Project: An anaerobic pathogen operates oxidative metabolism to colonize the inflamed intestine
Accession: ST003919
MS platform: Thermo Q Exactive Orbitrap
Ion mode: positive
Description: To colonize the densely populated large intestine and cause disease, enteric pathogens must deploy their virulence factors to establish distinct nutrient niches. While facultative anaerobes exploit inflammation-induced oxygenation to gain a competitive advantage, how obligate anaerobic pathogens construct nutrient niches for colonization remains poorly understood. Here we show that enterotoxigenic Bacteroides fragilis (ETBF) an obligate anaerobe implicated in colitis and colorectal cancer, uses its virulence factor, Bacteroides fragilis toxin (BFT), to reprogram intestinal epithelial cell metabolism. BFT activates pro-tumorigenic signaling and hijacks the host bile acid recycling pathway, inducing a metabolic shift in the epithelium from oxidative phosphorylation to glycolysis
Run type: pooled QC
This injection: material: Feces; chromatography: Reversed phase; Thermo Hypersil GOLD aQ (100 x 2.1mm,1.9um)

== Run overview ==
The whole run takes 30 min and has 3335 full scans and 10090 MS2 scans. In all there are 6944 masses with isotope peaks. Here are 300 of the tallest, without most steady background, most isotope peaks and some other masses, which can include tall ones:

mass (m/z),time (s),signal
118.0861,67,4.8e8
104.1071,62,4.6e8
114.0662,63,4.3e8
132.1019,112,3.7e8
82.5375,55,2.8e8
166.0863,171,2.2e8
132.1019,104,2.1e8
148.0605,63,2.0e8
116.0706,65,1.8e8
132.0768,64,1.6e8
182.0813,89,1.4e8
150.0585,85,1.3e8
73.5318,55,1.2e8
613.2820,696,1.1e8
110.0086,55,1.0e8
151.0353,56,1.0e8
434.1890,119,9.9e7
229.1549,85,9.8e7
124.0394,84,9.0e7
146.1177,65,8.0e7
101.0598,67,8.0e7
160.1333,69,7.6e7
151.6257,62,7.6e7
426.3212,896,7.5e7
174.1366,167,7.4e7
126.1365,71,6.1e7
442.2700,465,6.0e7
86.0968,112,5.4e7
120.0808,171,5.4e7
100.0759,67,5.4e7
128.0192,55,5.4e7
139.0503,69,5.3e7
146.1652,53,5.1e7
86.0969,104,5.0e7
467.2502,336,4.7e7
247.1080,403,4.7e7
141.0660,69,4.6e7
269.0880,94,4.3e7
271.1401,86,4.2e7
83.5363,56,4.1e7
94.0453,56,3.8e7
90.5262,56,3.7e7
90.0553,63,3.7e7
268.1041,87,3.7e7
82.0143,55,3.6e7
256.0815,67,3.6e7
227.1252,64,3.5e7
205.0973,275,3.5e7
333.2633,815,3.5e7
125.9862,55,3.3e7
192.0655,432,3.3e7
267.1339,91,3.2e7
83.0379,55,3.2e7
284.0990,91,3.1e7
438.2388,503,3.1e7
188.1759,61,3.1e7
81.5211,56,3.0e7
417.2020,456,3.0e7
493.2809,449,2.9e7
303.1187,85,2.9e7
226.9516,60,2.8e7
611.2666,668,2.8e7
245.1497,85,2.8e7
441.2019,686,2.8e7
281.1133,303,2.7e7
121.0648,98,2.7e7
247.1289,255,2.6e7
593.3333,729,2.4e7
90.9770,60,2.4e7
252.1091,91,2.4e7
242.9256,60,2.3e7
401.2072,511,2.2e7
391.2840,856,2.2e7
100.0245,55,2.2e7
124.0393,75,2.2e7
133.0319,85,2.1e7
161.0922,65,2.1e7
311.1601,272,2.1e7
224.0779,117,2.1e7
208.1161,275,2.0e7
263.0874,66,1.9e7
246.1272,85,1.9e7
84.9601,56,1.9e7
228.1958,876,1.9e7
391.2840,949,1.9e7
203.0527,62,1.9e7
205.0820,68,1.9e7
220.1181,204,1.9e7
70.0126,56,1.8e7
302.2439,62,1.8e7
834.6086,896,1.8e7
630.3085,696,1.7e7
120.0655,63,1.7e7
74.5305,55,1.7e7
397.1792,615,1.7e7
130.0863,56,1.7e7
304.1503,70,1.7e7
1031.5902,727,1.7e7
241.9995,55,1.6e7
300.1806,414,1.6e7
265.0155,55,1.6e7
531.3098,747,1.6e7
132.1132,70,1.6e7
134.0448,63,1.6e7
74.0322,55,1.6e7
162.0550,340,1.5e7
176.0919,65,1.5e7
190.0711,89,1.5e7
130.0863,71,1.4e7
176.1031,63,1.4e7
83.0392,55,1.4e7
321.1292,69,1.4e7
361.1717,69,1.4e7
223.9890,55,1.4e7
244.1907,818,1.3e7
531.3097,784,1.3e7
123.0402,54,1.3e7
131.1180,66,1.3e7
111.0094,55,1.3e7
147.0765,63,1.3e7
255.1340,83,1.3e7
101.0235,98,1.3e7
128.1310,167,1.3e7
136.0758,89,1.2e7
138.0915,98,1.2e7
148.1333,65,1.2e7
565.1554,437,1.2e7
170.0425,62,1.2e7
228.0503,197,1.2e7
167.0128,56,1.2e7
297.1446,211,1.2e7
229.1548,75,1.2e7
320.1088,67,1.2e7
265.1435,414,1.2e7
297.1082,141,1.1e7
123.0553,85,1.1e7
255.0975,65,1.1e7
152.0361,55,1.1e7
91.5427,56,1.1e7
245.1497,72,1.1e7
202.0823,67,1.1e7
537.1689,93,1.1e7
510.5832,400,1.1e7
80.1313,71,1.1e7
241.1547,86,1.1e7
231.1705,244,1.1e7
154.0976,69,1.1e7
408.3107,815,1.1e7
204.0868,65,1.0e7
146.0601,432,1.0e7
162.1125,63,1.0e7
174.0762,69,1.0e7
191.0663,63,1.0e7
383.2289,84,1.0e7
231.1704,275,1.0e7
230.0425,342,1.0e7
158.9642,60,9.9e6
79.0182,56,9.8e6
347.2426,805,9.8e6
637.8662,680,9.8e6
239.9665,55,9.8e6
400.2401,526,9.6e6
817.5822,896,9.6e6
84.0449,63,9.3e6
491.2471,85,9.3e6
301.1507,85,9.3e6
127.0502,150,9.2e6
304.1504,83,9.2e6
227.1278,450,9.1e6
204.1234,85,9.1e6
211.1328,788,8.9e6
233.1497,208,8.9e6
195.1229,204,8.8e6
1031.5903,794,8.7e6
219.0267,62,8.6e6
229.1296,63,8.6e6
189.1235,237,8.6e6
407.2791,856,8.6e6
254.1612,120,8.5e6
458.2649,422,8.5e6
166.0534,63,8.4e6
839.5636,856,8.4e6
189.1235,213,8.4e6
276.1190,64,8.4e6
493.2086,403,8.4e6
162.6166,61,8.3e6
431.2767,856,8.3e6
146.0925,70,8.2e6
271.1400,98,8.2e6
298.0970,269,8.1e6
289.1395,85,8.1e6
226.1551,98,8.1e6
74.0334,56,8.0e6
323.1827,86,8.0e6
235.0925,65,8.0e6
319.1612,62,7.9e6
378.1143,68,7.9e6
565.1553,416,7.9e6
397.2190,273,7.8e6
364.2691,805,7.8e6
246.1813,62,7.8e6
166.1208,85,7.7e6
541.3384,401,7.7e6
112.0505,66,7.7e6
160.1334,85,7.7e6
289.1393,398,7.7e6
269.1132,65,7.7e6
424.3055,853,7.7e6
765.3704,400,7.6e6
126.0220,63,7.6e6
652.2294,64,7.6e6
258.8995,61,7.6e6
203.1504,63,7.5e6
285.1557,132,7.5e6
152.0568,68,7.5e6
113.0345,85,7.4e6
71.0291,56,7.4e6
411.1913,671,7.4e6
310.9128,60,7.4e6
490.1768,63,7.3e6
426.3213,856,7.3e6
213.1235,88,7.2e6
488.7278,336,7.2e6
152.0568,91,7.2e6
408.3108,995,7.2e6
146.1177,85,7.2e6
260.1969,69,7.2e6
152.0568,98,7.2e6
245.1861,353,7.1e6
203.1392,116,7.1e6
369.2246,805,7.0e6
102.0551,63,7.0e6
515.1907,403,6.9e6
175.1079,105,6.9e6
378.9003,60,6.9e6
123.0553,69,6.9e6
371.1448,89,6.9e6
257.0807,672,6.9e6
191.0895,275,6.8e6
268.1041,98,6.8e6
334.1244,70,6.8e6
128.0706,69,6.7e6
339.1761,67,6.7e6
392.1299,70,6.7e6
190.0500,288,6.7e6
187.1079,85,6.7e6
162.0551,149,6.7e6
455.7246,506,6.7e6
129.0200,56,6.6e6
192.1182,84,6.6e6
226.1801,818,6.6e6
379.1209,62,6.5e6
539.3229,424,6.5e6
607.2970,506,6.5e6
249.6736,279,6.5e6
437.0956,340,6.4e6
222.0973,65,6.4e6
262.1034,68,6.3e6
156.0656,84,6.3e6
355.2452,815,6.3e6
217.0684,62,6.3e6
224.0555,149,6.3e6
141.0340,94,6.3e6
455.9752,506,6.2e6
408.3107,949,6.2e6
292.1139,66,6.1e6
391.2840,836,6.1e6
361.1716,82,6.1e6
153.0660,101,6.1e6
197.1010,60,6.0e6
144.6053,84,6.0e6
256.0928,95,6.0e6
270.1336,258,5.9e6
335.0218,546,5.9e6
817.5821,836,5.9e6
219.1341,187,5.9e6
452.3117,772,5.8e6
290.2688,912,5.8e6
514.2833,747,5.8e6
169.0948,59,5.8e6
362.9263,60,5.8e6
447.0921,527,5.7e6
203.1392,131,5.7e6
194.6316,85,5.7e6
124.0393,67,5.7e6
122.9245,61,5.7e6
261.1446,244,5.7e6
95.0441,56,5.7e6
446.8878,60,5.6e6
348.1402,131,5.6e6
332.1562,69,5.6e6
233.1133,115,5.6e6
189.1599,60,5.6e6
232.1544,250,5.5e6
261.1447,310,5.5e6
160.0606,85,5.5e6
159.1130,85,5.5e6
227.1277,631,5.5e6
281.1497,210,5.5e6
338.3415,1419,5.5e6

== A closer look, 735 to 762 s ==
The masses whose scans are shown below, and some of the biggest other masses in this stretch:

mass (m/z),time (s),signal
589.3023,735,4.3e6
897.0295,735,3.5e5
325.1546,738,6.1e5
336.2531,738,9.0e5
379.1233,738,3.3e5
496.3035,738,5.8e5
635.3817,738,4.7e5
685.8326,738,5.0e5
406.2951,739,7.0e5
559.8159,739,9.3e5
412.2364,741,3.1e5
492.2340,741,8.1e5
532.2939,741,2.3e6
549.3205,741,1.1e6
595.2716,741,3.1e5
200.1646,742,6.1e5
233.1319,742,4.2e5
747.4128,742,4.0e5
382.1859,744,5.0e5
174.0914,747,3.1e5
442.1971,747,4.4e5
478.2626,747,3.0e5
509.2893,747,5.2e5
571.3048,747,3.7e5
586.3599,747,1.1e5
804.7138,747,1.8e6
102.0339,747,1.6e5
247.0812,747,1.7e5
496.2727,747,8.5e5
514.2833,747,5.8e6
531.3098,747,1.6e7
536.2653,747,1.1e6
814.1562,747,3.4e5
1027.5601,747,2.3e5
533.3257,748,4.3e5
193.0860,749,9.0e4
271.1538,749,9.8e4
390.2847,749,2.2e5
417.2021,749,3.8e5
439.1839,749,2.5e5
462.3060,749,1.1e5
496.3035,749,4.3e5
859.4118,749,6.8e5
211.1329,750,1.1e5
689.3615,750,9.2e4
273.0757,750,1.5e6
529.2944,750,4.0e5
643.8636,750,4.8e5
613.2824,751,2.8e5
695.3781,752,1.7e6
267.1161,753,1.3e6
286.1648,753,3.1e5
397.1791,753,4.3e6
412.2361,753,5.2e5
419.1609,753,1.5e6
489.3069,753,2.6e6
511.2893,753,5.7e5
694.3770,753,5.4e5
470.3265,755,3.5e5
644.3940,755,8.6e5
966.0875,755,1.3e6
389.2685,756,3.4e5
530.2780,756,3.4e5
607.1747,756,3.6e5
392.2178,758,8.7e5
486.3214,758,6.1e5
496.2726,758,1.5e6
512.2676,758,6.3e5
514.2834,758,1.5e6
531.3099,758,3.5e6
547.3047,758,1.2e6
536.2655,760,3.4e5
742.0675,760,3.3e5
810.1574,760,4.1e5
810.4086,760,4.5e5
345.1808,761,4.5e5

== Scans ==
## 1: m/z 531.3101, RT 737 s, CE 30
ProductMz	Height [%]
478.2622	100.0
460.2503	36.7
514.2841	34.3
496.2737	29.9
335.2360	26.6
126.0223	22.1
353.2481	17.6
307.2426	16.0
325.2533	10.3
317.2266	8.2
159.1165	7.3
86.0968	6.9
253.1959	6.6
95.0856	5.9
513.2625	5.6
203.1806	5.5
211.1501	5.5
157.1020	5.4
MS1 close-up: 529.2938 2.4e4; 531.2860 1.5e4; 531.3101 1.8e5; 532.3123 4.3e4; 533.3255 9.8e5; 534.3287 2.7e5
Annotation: Tentatively CC(C=CC(=O)NCCS(=O)(=O)O)C1CCC2C3C(O)C(O)C4CC(O)CCC4(C)C3CCC12C (C26H43NO7S, [M+NH4]+). Estimated probability 0.57. Class: Steroids and steroid derivatives.
Structure candidates for C26H43NO7S [M+NH4]+, most likely first:
  57% CC(C=CC(=O)NCCS(=O)(=O)O)C1CCC2C3C(O)C(O)C4CC(O)CCC4(C)C3CCC12C
  43% something else
Peaks:
  86.0968: C5H12N+
  95.0856: C7H11+
  126.0223: C2H8NO3S+
  157.1020: C12H13+
  159.1165: C12H15+
  203.1806: C15H23+
  253.1959: C19H25+
  325.2533: C23H33O+
  335.2360: C16H35N2O3S+
  460.2503: C26H38NO4S+
  478.2622: C26H40NO5S+ loss of 2 H2O + NH3
  496.2737: C26H42NO6S+ loss of H2O + NH3
  514.2841: C26H44NO7S+ loss of NH3

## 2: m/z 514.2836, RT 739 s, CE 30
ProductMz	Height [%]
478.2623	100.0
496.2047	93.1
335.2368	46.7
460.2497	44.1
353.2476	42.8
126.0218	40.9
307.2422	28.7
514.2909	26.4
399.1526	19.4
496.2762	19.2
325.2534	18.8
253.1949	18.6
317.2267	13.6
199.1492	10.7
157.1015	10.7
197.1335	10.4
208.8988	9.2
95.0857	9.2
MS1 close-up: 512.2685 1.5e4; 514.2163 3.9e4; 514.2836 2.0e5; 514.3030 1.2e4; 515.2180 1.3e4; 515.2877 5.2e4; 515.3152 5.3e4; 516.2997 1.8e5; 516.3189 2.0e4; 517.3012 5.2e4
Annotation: Appears at about the same time as scan 1, and the two masses fit one molecule, C26H43NO7S, as [M+NH4]+ there and [M+H]+ here. Tentatively CC(C=CC(=O)NCCS(=O)(=O)O)C1CCC2C3C(O)C(O)C4CC(O)CCC4(C)C3CCC12C or a related isomer (C26H43NO7S, [M+H]+). Estimated probability 0.50. Class: Steroids and steroid derivatives.
Peaks:
  95.0857: C7H11+
  126.0218: C2H8NO3S+
  157.1015: C12H13+
  197.1335: C15H17+
  199.1492: C15H19+
  253.1949: C19H25+
  307.2422: C23H31+
  317.2267: C24H29+
  325.2534: C23H33O+
  335.2368: C24H31O+
  353.2476: C24H33O2+
  460.2497: C23H40O7S+•
  478.2623: C26H40NO5S+ loss of 2 H2O

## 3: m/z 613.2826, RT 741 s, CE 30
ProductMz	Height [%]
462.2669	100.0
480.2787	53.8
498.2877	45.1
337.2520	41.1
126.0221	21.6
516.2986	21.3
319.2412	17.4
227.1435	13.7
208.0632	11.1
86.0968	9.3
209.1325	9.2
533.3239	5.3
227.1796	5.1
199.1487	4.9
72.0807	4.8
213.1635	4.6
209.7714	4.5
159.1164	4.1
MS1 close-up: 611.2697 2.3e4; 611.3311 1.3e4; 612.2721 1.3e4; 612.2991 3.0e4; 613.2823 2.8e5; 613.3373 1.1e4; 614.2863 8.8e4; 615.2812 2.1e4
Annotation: The ion is C26H49N2O10S2+. Estimated probability 0.99. Class: Steroids and steroid derivatives.
Peaks:
  72.0807: C4H10N+
  86.0968: C5H12N+
  126.0221: C2H8NO3S+
  159.1164: C12H15+
  199.1487: C15H19+
  213.1635: C16H21+
  227.1435: C16H19O+
  227.1796: C17H23+
  516.2986: C26H46NO7S+ loss of H3NO3S

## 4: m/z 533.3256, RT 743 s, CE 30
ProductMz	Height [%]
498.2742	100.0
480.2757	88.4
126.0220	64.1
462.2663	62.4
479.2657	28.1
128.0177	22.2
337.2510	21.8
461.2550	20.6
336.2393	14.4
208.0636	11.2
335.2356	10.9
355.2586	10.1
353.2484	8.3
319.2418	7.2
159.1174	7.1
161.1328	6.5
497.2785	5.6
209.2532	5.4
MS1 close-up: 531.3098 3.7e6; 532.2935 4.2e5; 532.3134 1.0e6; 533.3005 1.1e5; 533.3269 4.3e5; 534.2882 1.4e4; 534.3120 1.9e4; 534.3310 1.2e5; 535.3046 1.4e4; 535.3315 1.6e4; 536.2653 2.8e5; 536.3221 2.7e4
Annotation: The ion is C26H49N2O7S+.

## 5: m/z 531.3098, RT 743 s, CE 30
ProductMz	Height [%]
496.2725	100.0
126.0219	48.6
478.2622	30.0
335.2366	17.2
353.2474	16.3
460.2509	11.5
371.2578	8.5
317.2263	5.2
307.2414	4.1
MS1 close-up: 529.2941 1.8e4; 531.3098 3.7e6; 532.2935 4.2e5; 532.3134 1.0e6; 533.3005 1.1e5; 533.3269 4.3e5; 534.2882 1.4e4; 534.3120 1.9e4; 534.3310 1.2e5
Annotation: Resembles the [M+NH4]+ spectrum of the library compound (CC(CCC(=O)O)C1CCC2C3C(O)CC4CC(NCCS(=O)(=O)O)CCC4(C)C3CCC12C, m/z 517.3306); the precursor differs by +O -H2. (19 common, 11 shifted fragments) That gives C26H43NO7S ([M+NH4]+). Likely change: CH2 oxidized to a carbonyl. The scaffold is a hypothesis.
Peaks:
  126.0219: C2H8NO3S+
  371.2578: C24H35O3+
  460.2509: C26H38NO4S+
  478.2622: C26H40NO5S+ loss of 2 H2O + NH3
  496.2725: C26H42NO6S+ loss of H2O + NH3

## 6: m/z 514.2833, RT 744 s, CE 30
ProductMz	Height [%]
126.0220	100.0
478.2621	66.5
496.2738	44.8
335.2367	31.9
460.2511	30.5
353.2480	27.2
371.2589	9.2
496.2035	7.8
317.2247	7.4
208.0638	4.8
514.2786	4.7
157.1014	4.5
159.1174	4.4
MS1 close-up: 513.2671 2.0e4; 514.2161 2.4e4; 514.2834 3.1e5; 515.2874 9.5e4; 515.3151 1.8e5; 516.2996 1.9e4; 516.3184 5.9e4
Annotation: Comes out with scan 1, and together they fit one molecule, C26H43NO7S, as [M+NH4]+ there and [M+H]+ here. So this ion is probably C26H44NO7S+.
Peaks:
  126.0220: C2H8NO3S+
  157.1014: C12H13+
  159.1174: C12H15+
  208.0638: C7H14NO4S+
  335.2367: C24H31O+
  353.2480: C24H33O2+
  371.2589: C24H35O3+
  460.2511: C26H38NO4S+ loss of 3 H2O
  478.2621: C26H40NO5S+ loss of 2 H2O
  496.2738: C26H42NO6S+ loss of H2O
  514.2786: C26H44NO7S+ precursor

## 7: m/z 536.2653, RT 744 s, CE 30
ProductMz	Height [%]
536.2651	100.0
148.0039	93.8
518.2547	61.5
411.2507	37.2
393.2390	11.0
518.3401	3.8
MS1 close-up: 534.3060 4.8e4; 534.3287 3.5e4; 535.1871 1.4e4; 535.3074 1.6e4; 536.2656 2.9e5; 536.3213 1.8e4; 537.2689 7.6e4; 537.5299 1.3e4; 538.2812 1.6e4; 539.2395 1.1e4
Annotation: Elutes with scan 1, and the two masses fit one molecule, C26H43NO7S, as [M+NH4]+ there and [M+Na]+ here. Going by this scan only: Tentatively CC(CCC(=O)NCCS(=O)(=O)O)C1CCC2C3C(O)CC4CC(O)CCC4(C)C3CC(=O)C12C or a related isomer (C26H43NO7S, [M+Na]+). Estimated probability 0.63. Class: Steroids and steroid derivatives.
Peaks:
  411.2507: C24H36NaO4+
  518.2547: C26H41NNaO6S+ loss of H2O
  536.2651: C26H43NNaO7S+ precursor

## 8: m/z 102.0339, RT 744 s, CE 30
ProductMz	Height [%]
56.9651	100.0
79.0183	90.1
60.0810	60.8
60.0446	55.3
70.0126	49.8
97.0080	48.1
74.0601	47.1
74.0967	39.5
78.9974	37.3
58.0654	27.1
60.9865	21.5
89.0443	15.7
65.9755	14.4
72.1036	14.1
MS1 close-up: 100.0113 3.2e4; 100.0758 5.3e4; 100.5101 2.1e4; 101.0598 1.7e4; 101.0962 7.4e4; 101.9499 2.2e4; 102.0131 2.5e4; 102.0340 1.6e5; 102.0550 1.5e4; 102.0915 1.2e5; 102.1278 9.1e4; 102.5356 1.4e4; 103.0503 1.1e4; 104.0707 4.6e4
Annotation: Unknown. The spectrum may be mixed.

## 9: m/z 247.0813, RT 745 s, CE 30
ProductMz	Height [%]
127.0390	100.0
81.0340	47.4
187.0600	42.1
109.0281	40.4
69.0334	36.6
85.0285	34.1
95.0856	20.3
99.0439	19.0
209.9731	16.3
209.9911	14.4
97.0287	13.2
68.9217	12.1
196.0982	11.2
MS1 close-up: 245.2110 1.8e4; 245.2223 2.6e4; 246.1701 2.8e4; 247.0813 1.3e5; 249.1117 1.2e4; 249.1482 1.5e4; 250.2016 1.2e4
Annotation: The ion is C10H15O7+. Estimated probability 1.00.
Structure candidates, most likely first:
  9% CC(=O)OC1C2COC(O2)C(OC(C)=O)C1O as [M+H]+
  5% cellulose acetate, CC(=O)OCC1OC(O)C(OC(C)=O)C(O)C1O as [M+H-H2O]+
  4% CC(=O)OC1C2OCC(O2)C(O)C1OC(C)=O as [M+H]+
  4% CC(=O)OCC1OC(O)(COC(C)=O)C(O)C1O as [M+H-H2O]+
  78% something else
Peaks:
  69.0334: C4H5O+
  81.0340: C5H5O+
  85.0285: C4H5O2+
  95.0856: C7H11+
  97.0287: C5H5O2+
  99.0439: C5H7O2+
  109.0281: C6H5O2+
  127.0390: C6H7O3+
  187.0600: C8H11O5+ loss of C2H4O2

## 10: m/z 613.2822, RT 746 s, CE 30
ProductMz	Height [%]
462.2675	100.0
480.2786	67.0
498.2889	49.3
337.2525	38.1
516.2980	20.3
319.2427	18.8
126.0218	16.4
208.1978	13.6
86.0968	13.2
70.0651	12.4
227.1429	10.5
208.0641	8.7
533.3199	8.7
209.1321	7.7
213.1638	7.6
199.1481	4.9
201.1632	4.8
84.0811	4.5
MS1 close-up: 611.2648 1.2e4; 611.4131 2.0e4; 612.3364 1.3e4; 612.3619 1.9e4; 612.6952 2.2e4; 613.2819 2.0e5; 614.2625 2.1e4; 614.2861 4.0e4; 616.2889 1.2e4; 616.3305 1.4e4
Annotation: The ion is C26H49N2O10S2+.

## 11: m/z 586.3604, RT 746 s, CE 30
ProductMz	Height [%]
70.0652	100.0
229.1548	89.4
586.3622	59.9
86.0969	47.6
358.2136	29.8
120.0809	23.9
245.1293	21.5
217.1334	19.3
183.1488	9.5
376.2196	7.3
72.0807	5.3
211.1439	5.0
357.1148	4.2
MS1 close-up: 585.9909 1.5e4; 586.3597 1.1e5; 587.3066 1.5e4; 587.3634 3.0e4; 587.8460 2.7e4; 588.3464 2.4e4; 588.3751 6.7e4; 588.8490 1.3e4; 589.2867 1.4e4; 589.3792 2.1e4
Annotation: C31H48N5O6+; most likely C31H47N5O6 as [M+H]+. No structure assigned. Estimated probability 0.99. Class: Polypeptides.
Peaks:
  70.0652: C4H8N+
  72.0807: C4H10N+
  86.0969: C5H12N+
  120.0809: C8H10N+
  183.1488: C10H19N2O+
  211.1439: C11H19N2O2+
  217.1334: C13H17N2O+
  229.1548: C11H21N2O3+
  245.1293: C14H17N2O2+
  358.2136: C20H28N3O3+
  376.2196: C15H30N5O6+
  586.3622: C31H48N5O6+ precursor

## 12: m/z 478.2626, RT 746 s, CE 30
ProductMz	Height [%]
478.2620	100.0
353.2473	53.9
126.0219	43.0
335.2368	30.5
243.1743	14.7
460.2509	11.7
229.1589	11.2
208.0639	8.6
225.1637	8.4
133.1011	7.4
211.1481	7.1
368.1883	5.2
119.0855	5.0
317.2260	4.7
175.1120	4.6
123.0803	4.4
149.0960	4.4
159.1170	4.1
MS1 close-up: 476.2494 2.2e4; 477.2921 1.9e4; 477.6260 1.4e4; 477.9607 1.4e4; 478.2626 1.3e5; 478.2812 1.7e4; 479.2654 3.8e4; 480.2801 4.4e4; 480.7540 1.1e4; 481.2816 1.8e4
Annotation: Appears at about the same time as scan 1, and together they fit one molecule, C26H43NO7S, as [M+NH4]+ there and [M+H-2H2O]+ here. The ion is then C26H40NO5S+.
Peaks:
  119.0855: C9H11+
  123.0803: C8H11O+
  126.0219: C2H8NO3S+
  133.1011: C10H13+
  149.0960: C10H13O+
  159.1170: C12H15+
  175.1120: C12H15O+
  208.0639: C7H14NO4S+
  211.1481: C16H19+
  225.1637: C17H21+
  229.1589: C16H21O+
  243.1743: C17H23O+
  317.2260: C24H29+
  335.2368: C24H31O+
  353.2473: C24H33O2+
  368.1883: C19H30NO4S+
  460.2509: C26H38NO4S+ loss of H2O
  478.2620: C26H40NO5S+ precursor

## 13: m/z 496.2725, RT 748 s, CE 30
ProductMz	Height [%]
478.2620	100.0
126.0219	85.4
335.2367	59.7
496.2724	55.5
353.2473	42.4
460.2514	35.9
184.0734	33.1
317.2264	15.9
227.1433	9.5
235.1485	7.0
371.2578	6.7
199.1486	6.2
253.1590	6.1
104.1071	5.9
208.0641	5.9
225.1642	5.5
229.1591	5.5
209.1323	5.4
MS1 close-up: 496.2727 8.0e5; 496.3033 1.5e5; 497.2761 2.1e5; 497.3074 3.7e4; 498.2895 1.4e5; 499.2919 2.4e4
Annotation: Appears at about the same time as scan 1, and together they fit one molecule, C26H43NO7S, as [M+NH4]+ there and [M+H-H2O]+ here. Going by this scan only: Level 3: C26H41NO6S | [M+H]+ | C(CS(=O)(=O)O)NC(=O)CCC(C)C1CCC2C3C=CC4CC(=O)CCC4(C)C3CC(O)C12C or isomer.
Peaks:
  126.0219: C2H8NO3S+
  199.1486: C15H19+
  208.0641: C7H14NO4S+
  209.1323: C16H17+
  225.1642: C17H21+
  227.1433: C16H19O+
  229.1591: C16H21O+
  317.2264: C24H29+
  335.2367: C24H31O+
  353.2473: C24H33O2+
  460.2514: C26H38NO4S+ loss of 2 H2O
  478.2620: C26H40NO5S+ loss of H2O
  496.2724: C26H42NO6S+ precursor

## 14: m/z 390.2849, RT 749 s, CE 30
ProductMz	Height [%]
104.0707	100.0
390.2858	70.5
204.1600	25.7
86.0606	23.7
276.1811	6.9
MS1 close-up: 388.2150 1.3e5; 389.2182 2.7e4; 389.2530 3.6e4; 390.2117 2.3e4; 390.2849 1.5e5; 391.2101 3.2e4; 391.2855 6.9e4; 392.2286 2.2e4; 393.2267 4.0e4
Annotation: The ion is best explained as C20H40NO6+.
Peaks:
  204.1600: C10H22NO3+
  276.1811: C13H26NO5+
  390.2858: C20H40NO6+ precursor

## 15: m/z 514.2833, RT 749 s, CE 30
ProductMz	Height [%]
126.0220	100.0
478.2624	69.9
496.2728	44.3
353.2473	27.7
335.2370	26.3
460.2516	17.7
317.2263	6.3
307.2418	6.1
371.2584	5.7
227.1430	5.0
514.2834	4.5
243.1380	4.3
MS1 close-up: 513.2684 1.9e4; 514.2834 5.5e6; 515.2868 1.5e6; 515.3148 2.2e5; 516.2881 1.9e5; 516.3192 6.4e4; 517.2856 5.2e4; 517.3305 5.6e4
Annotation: Comes out with scan 1, and together they fit one molecule, C26H43NO7S, as [M+NH4]+ there and [M+H]+ here. That would make the ion C26H44NO7S+.
Peaks:
  126.0220: C2H8NO3S+
  227.1430: C16H19O+
  243.1380: C16H19O2+
  307.2418: C23H31+
  317.2263: C24H29+
  335.2370: C24H31O+
  353.2473: C24H33O2+
  371.2584: C24H35O3+
  460.2516: C26H38NO4S+ loss of 3 H2O
  478.2624: C26H40NO5S+ loss of 2 H2O
  496.2728: C26H42NO6S+ loss of H2O
  514.2834: C26H44NO7S+ precursor

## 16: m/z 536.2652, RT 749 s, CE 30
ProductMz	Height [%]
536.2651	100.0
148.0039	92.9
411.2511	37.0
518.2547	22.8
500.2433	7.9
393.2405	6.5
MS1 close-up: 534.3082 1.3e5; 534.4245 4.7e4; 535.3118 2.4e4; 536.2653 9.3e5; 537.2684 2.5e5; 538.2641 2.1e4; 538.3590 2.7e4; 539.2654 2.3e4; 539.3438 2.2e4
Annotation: Comes out with scan 1, and the two masses fit one molecule, C26H43NO7S, as [M+NH4]+ there and [M+Na]+ here. From this scan alone: C26H43NO7S, [M+Na]+, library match (level 2). SMILES CC(CCC(=O)NCCS(=O)(=O)O)C1CCC2C3C(O)CC4CC(=O)CCC4(C)C3CC(O)C12C.
Peaks:
  411.2511: C24H36NaO4+
  536.2651: C26H43NNaO7S+ precursor

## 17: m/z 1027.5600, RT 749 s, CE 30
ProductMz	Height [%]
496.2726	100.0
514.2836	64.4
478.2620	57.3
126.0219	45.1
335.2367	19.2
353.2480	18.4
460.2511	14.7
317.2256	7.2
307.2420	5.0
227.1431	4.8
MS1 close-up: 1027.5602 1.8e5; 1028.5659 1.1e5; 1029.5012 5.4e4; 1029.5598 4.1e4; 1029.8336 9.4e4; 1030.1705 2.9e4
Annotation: Elutes with scan 16, and together they fit one molecule, C26H43NO7S, as [M+Na]+ there and [2M+H]+ here. So this ion is probably C52H87N2O14S2+.
Peaks:
  126.0219: C2H8NO3S+
  227.1431: C16H19O+
  460.2511: C26H38NO4S+
  478.2620: C26H40NO5S+
  496.2726: C26H42NO6S+
  514.2836: C26H44NO7S+

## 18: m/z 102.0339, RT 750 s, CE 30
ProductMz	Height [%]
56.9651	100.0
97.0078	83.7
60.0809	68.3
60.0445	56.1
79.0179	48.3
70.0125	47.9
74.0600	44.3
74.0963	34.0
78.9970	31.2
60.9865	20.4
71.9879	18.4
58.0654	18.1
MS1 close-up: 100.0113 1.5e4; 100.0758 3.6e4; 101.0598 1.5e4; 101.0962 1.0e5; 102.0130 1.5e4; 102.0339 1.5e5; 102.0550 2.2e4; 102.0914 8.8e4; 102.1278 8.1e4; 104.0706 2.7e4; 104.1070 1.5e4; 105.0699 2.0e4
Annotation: Not annotated. The spectrum may be mixed.

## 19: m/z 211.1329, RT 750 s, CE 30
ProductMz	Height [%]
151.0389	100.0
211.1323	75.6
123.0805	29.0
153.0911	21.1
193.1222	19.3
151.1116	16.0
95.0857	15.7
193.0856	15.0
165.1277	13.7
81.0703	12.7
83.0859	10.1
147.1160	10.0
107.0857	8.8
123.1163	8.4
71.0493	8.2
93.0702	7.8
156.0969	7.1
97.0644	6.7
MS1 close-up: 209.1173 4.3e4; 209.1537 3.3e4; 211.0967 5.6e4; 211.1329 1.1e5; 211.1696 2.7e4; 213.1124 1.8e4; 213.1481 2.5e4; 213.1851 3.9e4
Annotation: C12H19O3+; most likely C12H18O3 as [M+H]+. No structure assigned. Estimated probability 0.75.
Peaks:
  71.0493: C4H7O+
  81.0703: C6H9+
  83.0859: C6H11+
  93.0702: C7H9+
  95.0857: C7H11+
  97.0644: C6H9O+
  107.0857: C8H11+
  123.0805: C8H11O+ loss of C4H8O2
  123.1163: C9H15+ loss of C3H4O3
  147.1160: C11H15+ loss of CH2O2 + H2O
  151.1116: C10H15O+ loss of C2H4O2
  153.0911: C9H13O2+ loss of C3H6O
  165.1277: C11H17O+ loss of CH2O2
  193.1222: C12H17O2+ loss of H2O
  211.1323: C12H19O3+ precursor

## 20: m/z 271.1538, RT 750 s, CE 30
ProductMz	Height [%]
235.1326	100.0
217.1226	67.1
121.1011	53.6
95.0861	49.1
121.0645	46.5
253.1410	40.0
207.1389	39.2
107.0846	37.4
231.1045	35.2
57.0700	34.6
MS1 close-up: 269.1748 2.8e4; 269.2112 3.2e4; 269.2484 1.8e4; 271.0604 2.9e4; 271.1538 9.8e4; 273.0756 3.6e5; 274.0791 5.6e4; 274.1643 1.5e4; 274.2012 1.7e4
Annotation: Best ion formula, uncertain: C14H23O5+. Estimated probability 0.82.
Peaks:
  57.0700: C4H9+
  95.0861: C7H11+
  107.0846: C8H11+
  121.0645: C8H9O+
  121.1011: C9H13+
  207.1389: C13H19O2+ loss of CH2O2 + H2O
  217.1226: C14H17O2+ loss of 3 H2O
  235.1326: C14H19O3+ loss of 2 H2O

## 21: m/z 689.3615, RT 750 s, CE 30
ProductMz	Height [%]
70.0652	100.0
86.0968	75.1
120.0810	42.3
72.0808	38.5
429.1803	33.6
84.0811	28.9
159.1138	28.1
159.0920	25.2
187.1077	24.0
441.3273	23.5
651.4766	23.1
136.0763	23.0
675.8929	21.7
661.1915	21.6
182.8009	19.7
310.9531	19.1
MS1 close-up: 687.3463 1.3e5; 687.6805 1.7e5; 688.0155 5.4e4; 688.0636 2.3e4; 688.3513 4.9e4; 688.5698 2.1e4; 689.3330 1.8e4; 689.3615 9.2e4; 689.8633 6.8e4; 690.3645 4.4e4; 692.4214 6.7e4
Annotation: Small ions: 159.0920 C10H11N2+, 136.0763 C8H10NO+, 120.0810 C8H10N+, 86.0968 C5H12N+, 84.0811 C5H10N+, 72.0808 C4H10N+, 70.0652 C4H8N+. Commonly read as 159.0920 (tryptophan immonium), 136.0763 (tyrosine immonium), 120.0810 (phenylalanine immonium), though other structures fit.

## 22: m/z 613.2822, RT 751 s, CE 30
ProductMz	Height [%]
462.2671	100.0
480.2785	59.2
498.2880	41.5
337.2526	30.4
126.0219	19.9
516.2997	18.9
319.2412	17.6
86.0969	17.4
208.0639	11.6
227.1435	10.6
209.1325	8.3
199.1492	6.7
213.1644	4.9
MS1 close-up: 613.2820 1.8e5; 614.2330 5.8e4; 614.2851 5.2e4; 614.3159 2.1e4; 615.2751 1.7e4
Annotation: The ion is C26H49N2O10S2+.

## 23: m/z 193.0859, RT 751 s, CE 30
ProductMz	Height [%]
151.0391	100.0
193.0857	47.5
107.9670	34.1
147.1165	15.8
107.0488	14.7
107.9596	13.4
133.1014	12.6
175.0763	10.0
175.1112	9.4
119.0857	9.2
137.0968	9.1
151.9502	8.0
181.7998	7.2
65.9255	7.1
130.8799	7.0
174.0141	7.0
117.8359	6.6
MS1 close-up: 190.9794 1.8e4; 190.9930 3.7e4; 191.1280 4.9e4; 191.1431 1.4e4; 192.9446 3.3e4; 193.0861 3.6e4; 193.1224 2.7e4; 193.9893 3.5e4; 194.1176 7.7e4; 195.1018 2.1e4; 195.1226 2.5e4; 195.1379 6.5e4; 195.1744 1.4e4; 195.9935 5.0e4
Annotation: The ion is C11H13O3+. Estimated probability 0.96.
Peaks:
  107.0488: C7H7O+ loss of C4H6O2
  119.0857: C9H11+ loss of C2H2O3
  137.0968: C9H13O+ loss of C2O2
  151.0391: C8H7O3+ loss of C3H6
  175.0763: C11H11O2+ loss of H2O
  193.0857: C11H13O3+ precursor

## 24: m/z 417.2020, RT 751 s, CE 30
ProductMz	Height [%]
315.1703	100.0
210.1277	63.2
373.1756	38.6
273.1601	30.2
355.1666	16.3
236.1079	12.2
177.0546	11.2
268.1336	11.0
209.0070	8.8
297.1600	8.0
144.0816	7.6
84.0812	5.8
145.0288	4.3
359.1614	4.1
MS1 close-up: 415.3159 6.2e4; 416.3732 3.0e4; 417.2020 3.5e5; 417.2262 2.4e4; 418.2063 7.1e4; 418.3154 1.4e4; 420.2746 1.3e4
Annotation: The ion is C22H29N2O6+. Estimated probability 0.94.
Peaks:
  84.0812: C5H10N+
  144.0816: C10H10N+
  145.0288: C9H5O2+
  177.0546: C10H9O3+
  210.1277: C15H16N+
  236.1079: C16H14NO+
  268.1336: C17H18NO2+
  273.1601: C16H21N2O2+
  297.1600: C18H21N2O2+
  315.1703: C18H23N2O3+
  355.1666: C20H23N2O4+ loss of C2H6O2
  359.1614: C19H23N2O5+ loss of C3H6O
  373.1756: C20H25N2O5+ loss of C2H4O

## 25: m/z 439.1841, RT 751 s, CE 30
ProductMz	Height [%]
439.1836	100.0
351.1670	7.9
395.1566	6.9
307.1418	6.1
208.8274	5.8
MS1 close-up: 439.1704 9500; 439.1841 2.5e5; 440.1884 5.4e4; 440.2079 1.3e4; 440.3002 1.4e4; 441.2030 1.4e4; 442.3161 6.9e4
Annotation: The ion is C22H28N2NaO6+. This ion alone may not settle the call. Estimated probability 0.92.
Peaks:
  307.1418: C17H20N2NaO2+
  351.1670: C19H24N2NaO3+ loss of C3H4O3
  439.1836: C22H28N2NaO6+ precursor

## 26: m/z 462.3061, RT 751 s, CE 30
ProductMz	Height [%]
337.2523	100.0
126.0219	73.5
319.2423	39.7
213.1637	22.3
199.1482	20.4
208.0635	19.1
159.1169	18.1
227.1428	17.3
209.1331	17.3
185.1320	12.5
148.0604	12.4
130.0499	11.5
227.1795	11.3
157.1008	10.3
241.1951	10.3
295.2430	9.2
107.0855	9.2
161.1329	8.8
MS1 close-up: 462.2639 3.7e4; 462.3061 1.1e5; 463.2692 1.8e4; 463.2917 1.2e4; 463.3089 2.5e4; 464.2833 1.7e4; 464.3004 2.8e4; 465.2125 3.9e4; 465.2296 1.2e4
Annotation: Small ions: 161.1329 C12H17+, 159.1169 C12H15+, 157.1008 C12H13+, 148.0604 C5H10NO4+, 130.0499 C5H8NO3+, 107.0855 C8H11+.

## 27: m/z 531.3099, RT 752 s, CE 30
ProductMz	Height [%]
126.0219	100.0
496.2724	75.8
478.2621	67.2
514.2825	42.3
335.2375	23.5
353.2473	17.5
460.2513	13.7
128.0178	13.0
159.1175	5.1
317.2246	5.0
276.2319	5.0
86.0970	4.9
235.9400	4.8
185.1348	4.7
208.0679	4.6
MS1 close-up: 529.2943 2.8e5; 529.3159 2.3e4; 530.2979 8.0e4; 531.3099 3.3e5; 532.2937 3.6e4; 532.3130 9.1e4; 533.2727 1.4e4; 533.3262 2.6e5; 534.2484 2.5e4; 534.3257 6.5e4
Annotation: Appears at about the same time as scan 16, and the two masses fit one molecule, C26H43NO7S, as [M+Na]+ there and [M+NH4]+ here. The ion is then C26H47N2O7S+.
Structure candidates for C26H43NO7S [M+NH4]+, most likely first:
  14% CC(CCC(=O)NCCS(=O)(=O)O)C1CCC2C3C(=O)C(O)C4CC(O)CCC4(C)C3CCC12C (in silico)
  14% 7-oxo-taurodeoxycholate, CC(CCC(=O)NCCS(=O)(=O)O)C1CCC2C3C(=O)CC4CC(O)CCC4(C)C3CC(O)C12C
  72% something else
Peaks:
  86.0970: C5H12N+
  126.0219: C2H8NO3S+
  159.1175: C12H15+
  276.2319: C18H30NO+
  460.2513: C26H38NO4S+
  478.2621: C26H40NO5S+ loss of 2 H2O + NH3
  496.2724: C26H42NO6S+ loss of H2O + NH3
  514.2825: C26H44NO7S+ loss of NH3

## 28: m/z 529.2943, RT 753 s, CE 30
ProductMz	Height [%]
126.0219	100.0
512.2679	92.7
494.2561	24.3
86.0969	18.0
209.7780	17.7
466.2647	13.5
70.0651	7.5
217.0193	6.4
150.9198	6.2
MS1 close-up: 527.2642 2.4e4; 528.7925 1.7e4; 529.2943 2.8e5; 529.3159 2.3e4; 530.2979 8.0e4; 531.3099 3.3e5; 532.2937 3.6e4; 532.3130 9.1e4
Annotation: C26H45N2O7S+; most likely C26H41NO7S as [M+NH4]+. No structure assigned. Estimated probability 0.96. Class: Steroids and steroid derivatives.
Peaks:
  70.0651: C4H8N+
  86.0969: C5H12N+
  126.0219: C2H8NO3S+
  494.2561: C26H40NO6S+ loss of H2O + NH3
  512.2679: C26H42NO7S+ loss of NH3

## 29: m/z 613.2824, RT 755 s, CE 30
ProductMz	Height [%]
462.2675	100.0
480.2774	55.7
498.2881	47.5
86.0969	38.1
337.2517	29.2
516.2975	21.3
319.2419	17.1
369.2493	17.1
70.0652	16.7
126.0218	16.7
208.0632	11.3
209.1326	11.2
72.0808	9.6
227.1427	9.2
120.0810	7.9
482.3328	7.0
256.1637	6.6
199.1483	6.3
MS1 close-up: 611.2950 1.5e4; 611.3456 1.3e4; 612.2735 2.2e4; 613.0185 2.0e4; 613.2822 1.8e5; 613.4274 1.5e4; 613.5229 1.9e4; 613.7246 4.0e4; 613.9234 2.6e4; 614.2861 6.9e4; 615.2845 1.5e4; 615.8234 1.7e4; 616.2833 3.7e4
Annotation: C26H49N2O10S2+; most likely C26H45NO10S2 as [M+NH4]+. No structure assigned.

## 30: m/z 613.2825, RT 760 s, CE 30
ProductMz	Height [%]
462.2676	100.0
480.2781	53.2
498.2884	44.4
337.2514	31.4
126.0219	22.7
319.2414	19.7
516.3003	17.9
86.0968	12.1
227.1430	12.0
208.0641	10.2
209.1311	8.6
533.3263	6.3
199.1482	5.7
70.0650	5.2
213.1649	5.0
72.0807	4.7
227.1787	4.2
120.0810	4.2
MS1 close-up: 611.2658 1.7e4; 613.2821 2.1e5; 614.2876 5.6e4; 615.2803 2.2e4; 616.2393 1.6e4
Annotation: The ion is C26H49N2O10S2+.

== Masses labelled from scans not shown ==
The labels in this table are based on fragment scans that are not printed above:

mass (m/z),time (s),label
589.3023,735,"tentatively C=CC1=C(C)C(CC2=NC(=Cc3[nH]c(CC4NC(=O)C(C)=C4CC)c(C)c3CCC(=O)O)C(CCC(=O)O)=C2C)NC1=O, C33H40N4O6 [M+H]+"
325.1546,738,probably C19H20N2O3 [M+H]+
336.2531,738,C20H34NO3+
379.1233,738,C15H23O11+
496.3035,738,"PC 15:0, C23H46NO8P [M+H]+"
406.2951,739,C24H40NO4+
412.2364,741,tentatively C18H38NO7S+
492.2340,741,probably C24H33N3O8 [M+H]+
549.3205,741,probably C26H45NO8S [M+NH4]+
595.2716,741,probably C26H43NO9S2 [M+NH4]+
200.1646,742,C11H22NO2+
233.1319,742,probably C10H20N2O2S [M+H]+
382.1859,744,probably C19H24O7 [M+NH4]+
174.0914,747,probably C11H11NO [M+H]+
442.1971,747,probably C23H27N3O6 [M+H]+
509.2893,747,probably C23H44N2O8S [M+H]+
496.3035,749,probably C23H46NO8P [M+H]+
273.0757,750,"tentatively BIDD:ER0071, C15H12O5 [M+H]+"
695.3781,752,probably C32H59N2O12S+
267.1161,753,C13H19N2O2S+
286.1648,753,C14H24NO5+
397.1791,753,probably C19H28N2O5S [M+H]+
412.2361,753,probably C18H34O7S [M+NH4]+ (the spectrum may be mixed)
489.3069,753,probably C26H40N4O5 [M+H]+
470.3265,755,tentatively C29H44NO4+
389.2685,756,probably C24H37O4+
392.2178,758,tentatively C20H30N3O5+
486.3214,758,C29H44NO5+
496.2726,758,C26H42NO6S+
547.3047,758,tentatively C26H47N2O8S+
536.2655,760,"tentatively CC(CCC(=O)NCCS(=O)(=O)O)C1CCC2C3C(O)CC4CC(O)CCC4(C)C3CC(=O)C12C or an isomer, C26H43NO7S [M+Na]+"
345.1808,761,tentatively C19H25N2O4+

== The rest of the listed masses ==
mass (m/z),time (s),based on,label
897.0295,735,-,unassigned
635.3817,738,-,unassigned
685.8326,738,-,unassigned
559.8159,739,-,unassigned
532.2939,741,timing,probably [M+H]+ of the molecule that gives 549.3205 (C26H45NO8S)
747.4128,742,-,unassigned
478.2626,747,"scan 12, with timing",probably [M+H-H2O]+ of the molecule that gives 496.2727 (C26H41NO6S)
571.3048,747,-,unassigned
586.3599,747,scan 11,probably C31H47N5O6 [M+H]+
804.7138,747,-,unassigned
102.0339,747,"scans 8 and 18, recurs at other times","unassigned (perhaps background, or a peak's tail)"
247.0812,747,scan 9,C10H15O7+
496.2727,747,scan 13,"tentatively CC(CCC(=O)NCCS(=O)(=O)O)C1CCC2C3C=CC4CC(=O)CCC4(C)C3CC(O)C12C or an isomer, C26H41NO6S [M+H]+"
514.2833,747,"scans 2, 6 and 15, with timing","tentatively CC(C=CC(=O)NCCS(=O)(=O)O)C1CCC2C3C(O)C(O)C4CC(O)CCC4(C)C3CCC12C or an isomer, C26H43NO7S [M+H]+, though it may just be [M+H]+ of the molecule that gives 536.2653 (C26H43NO7S)"
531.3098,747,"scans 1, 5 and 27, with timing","tentatively CC(C=CC(=O)NCCS(=O)(=O)O)C1CCC2C3C(O)C(O)C4CC(O)CCC4(C)C3CCC12C, C26H43NO7S [M+NH4]+, though it may just be [M+NH4]+ of the molecule that gives 536.2653 (C26H43NO7S)"
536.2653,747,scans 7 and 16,"putatively CC(CCC(=O)NCCS(=O)(=O)O)C1CCC2C3C(O)CC4CC(=O)CCC4(C)C3CC(O)C12C, C26H43NO7S [M+Na]+"
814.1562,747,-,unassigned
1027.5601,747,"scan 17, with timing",probably [2M+H]+ of the molecule that gives 536.2653 (C26H43NO7S)
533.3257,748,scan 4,probably C26H49N2O7S+
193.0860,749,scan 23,C11H13O3+
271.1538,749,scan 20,tentatively C14H23O5+
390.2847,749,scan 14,C20H40NO6+
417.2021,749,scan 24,C22H29N2O6+
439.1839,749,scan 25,probably C22H28N2NaO6+
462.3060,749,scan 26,unassigned
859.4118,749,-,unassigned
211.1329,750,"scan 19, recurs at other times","probably C12H18O3 [M+H]+ (perhaps background, or a peak's tail)"
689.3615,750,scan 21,unassigned
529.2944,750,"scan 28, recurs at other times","probably C26H41NO7S [M+NH4]+ (perhaps background, or a peak's tail)"
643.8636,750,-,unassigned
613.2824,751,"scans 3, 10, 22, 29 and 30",probably C26H45NO10S2 [M+NH4]+
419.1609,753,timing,probably [M+Na]+ of the molecule that gives 397.1791 (C19H28N2O5S)
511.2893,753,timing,probably [M+Na]+ of the molecule that gives 489.3069 (C26H40N4O5)
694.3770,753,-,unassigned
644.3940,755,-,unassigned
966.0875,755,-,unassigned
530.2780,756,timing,probably [M+H]+ of the molecule that gives 547.3047 (tentatively C26H43NO8S)
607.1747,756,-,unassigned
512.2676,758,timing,probably [M+H-H2O]+ of the molecule that gives 547.3047 (tentatively C26H43NO8S)
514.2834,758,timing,probably [M+H]+ of the molecule that gives 536.2655 (C26H43NO7S)
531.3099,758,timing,probably [M+NH4]+ of the molecule that gives 536.2655 (C26H43NO7S)
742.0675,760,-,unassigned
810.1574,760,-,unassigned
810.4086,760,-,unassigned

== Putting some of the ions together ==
- At 741 s, 2 masses probably come from one molecule, C26H45NO8S: 549.3205 [M+NH4]+ and 532.2939 [M+H]+.
- At 747 s, 2 masses probably come from one molecule, putatively CC(CCC(=O)NCCS(=O)(=O)O)C1CCC2C3C(O)CC4CC(=O)CCC4(C)C3CC(O)C12C (C26H43NO7S): 536.2653 [M+Na]+ and 1027.5601 [2M+H]+.
- At 747 s, 2 masses probably come from one molecule, tentatively CC(CCC(=O)NCCS(=O)(=O)O)C1CCC2C3C=CC4CC(=O)CCC4(C)C3CC(O)C12C or an isomer (C26H41NO6S): 496.2727 [M+H]+ and 478.2626 [M+H-H2O]+.
- At 753 s, 2 masses probably come from one molecule, C19H28N2O5S: 397.1791 [M+H]+ and 419.1609 [M+Na]+.
- At 753 s, 2 masses probably come from one molecule, C26H40N4O5: 489.3069 [M+H]+ and 511.2893 [M+Na]+.
- At 758 s, 3 masses probably come from one molecule, C26H43NO8S: 547.3047 [M+NH4]+, 530.2780 [M+H]+ and 512.2676 [M+H-H2O]+.
- At 760 s, 3 masses probably come from one molecule, tentatively CC(CCC(=O)NCCS(=O)(=O)O)C1CCC2C3C(O)CC4CC(O)CCC4(C)C3CC(=O)C12C or an isomer (C26H43NO7S): 536.2655 [M+Na]+, 514.2834 [M+H]+ and 531.3099 [M+NH4]+.